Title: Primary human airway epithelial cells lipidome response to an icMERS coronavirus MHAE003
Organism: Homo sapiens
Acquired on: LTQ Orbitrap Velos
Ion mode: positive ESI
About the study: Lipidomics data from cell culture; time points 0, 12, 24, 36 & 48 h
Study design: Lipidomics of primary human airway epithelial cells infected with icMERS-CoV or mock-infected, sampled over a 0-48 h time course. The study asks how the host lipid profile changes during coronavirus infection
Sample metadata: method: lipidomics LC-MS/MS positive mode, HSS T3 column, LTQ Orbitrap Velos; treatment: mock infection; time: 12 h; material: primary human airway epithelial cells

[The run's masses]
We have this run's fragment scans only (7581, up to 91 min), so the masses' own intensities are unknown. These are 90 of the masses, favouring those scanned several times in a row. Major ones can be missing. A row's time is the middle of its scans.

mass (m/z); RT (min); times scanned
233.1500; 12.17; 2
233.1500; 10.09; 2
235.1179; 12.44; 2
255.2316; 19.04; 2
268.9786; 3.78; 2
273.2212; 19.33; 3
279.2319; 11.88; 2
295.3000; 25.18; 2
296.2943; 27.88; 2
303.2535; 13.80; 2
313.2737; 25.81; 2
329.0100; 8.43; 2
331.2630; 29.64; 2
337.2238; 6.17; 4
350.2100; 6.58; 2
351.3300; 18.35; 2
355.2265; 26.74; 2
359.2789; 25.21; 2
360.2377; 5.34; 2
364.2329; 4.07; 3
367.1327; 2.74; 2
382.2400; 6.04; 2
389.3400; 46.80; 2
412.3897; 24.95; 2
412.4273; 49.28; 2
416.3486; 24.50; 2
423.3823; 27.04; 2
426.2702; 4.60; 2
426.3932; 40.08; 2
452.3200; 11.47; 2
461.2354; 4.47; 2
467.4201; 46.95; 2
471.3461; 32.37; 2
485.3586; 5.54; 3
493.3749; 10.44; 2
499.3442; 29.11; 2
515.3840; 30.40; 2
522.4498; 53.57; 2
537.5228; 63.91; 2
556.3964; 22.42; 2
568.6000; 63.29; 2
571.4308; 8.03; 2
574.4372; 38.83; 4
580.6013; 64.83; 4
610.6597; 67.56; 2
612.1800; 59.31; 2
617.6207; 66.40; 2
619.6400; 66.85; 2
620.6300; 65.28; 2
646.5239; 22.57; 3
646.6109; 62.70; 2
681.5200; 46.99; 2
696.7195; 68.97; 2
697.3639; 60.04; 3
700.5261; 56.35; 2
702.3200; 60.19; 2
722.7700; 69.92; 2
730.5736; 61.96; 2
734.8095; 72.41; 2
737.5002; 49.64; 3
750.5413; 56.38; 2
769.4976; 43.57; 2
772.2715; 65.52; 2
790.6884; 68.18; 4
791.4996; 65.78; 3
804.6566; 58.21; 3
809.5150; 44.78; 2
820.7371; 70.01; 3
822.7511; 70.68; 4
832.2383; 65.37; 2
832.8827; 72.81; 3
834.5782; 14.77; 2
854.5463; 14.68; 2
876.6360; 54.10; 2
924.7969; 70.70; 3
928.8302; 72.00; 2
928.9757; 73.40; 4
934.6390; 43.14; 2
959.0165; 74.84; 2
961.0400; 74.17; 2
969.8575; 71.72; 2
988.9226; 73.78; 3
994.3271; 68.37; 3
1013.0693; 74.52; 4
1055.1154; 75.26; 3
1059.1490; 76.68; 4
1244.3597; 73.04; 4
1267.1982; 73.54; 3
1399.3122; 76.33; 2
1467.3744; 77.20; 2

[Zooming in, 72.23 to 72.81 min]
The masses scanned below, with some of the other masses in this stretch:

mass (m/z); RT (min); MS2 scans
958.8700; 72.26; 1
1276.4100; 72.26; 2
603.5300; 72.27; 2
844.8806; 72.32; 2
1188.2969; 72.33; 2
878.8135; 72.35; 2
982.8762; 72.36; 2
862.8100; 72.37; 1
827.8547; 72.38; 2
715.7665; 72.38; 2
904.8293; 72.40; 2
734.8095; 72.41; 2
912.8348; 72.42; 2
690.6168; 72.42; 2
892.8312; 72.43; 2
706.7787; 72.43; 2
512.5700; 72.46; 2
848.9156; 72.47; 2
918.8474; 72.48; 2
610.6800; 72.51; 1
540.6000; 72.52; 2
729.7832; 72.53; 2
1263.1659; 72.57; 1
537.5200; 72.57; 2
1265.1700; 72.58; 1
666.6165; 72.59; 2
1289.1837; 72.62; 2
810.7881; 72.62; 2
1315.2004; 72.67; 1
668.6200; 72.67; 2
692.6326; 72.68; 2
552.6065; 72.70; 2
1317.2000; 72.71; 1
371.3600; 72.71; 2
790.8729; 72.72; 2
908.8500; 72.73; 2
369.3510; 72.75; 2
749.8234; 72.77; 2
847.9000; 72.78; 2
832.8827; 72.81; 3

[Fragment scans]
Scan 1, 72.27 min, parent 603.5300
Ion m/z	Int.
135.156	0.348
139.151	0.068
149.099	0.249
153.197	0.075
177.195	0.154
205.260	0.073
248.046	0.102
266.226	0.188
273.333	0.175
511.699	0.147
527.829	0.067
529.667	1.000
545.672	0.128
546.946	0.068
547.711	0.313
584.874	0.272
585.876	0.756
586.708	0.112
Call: The ion is C39H71O4+. A better scan would help confirm this.

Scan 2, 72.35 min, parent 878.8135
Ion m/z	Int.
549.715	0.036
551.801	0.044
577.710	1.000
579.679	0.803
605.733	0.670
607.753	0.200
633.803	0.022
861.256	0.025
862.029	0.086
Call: The ion is C55H108NO6+. A better scan would help confirm this.

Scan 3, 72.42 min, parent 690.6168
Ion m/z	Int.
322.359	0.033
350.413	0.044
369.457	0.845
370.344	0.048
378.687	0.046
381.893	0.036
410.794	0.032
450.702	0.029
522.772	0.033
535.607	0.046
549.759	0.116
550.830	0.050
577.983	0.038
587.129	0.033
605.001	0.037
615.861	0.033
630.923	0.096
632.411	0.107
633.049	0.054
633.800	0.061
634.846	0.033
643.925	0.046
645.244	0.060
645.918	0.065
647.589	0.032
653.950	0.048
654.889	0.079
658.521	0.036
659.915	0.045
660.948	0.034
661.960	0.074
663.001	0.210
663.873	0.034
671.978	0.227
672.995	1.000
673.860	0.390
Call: Tentative composition C47H80NO2+.

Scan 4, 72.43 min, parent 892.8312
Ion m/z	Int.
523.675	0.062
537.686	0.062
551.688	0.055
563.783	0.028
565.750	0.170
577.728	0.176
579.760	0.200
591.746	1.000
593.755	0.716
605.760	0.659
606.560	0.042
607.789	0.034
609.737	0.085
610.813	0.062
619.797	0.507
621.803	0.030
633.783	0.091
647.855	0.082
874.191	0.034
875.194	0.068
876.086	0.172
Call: Tentative composition C56H110NO6+.

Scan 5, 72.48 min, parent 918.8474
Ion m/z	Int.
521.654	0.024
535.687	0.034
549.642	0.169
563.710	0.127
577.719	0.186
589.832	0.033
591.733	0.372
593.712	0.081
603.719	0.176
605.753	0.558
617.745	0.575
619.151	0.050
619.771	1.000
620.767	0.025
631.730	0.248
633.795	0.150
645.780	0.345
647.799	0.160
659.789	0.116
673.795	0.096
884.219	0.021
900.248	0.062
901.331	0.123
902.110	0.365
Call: Tentative composition C58H112NO6+.

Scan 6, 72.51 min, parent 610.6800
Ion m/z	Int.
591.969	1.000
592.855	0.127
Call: Reads as inorganic or metal-containing ion. A better scan would help confirm this.

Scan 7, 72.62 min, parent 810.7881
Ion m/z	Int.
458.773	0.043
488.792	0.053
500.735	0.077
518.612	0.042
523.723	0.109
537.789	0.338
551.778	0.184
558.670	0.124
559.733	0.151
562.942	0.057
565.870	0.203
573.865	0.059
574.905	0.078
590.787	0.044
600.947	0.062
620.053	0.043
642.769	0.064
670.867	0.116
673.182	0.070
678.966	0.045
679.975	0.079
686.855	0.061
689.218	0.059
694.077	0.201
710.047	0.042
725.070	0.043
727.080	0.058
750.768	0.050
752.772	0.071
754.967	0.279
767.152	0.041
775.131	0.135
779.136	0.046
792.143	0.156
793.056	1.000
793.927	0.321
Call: Tentative composition C51H104NO5+. A better scan would help confirm this.

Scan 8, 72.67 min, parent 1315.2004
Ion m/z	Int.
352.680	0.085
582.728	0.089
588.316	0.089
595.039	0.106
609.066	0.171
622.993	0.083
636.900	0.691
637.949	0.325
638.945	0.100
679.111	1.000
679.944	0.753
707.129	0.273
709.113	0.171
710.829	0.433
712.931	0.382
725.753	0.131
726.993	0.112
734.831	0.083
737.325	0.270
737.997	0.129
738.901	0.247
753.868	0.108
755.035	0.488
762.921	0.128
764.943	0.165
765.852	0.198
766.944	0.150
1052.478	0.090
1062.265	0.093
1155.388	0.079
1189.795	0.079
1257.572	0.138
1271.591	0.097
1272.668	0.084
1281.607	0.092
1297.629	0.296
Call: Tentative composition C90H156NO4+. This ion alone may not settle the call. Some main peaks are unassigned, so the spectrum may be mixed.

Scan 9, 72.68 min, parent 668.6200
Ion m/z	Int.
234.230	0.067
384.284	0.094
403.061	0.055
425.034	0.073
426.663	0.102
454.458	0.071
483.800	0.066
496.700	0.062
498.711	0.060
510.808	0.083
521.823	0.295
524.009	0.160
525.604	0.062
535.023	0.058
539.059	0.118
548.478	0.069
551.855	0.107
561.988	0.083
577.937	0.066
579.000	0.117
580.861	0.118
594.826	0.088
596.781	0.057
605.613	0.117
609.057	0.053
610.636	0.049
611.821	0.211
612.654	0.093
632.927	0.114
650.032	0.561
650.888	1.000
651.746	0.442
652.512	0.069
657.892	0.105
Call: Tentative composition C41H82NO5+. A better scan would help confirm this.

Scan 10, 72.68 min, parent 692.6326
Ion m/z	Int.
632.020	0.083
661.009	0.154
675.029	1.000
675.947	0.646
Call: Tentative composition C47H82NO2+.

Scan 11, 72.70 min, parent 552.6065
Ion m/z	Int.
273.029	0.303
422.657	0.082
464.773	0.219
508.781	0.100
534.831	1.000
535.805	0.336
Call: Tentative composition C37H78NO+.

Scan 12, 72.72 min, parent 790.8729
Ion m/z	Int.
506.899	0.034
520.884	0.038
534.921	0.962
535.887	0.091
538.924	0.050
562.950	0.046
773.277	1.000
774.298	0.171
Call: Tentative composition C54H112NO+. A better scan would help confirm this.

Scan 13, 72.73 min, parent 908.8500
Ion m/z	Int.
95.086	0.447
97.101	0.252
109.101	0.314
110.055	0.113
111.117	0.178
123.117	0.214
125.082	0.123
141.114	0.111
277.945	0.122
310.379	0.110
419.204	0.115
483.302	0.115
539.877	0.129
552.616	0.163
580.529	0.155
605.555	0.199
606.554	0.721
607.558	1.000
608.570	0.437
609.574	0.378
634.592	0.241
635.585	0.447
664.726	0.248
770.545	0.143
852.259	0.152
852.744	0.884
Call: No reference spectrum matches. Formula: undetermined. Fragments with one fitting formula: 123.117 C9H15+, 111.117 C8H15+, 109.101 C8H13+, 97.101 C7H13+, 95.086 C7H11+.

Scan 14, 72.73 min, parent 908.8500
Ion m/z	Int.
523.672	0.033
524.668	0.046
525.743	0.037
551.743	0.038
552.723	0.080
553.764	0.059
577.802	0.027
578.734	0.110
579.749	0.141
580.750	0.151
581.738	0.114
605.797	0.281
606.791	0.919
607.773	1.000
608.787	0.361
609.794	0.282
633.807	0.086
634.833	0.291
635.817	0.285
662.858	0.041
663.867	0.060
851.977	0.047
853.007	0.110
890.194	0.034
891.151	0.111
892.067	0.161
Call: Tentative composition C57H112NO6+. What was isolated is the M+2 isotope of that ion.

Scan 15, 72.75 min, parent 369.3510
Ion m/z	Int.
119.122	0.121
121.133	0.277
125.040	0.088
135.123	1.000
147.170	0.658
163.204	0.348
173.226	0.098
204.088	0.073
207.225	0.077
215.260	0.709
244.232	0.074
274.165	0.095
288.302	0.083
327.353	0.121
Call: The ion is C27H45+. A better scan would help confirm this. Some main peaks are unassigned, so the spectrum may be mixed.

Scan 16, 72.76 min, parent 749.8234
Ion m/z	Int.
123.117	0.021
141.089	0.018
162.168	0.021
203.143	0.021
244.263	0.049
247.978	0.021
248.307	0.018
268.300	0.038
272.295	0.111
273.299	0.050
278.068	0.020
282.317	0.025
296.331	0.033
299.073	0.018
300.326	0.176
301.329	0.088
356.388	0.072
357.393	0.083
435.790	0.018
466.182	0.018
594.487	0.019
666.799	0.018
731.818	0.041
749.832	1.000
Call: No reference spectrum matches. Formula: undetermined. Neutral losses: H2O to 731.818. Fragments with one fitting formula: 123.117 C9H15+.

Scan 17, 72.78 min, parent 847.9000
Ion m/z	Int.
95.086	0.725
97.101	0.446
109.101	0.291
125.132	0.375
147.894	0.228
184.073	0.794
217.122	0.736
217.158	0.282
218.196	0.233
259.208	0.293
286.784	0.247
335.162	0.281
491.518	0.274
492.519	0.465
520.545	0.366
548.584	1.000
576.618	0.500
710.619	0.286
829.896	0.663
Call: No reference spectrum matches. Formula: undetermined. Fragments with one fitting formula: 125.132 C9H17+, 109.101 C8H13+, 97.101 C7H13+, 95.086 C7H11+.

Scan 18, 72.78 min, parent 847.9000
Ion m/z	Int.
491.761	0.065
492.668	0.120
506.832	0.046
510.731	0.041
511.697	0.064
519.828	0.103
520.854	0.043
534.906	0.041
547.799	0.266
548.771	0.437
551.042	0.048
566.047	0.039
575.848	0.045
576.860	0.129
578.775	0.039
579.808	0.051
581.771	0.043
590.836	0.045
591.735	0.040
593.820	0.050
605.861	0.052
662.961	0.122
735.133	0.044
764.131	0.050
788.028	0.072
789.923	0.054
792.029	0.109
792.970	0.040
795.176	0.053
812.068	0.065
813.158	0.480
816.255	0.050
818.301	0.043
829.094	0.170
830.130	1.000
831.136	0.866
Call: Tentative composition C57H116NO2+. What was isolated is the M+1 isotope of that ion.

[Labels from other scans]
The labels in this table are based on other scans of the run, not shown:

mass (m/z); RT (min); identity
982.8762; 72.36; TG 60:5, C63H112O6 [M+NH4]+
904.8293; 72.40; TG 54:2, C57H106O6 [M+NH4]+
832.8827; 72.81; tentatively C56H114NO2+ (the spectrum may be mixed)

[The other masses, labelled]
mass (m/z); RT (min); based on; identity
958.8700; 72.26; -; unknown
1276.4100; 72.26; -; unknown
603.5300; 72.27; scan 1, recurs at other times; probably C39H71O4+ (perhaps background, or a peak's tail)
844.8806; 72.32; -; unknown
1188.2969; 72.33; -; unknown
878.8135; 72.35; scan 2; probably C55H108NO6+
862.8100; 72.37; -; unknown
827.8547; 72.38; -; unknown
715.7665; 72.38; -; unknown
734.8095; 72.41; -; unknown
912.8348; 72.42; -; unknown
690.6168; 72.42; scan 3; tentatively C47H80NO2+
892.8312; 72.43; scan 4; tentatively C56H110NO6+
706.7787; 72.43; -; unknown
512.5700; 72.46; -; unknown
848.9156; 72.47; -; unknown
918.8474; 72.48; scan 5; tentatively C58H112NO6+
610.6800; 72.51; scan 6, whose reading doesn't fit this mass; unknown
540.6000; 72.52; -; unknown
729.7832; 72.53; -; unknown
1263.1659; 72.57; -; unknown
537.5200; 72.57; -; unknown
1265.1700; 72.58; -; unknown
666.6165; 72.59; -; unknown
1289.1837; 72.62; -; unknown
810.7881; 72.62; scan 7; tentatively C51H104NO5+
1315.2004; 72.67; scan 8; tentatively C90H156NO4+ (the spectrum may be mixed)
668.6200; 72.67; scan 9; tentatively C41H82NO5+
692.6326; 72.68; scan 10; tentatively C47H82NO2+
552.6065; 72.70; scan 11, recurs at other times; tentatively C37H78NO+ (perhaps background, or a peak's tail)
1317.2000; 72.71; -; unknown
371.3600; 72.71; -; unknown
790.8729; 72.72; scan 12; tentatively C54H112NO+
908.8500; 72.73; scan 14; perhaps an isotope peak of C57H112NO6+
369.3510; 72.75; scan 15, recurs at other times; probably C27H45+ (the spectrum may be mixed) (perhaps background, or a peak's tail)
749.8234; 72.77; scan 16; unknown
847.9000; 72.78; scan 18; perhaps an isotope peak of C57H116NO2+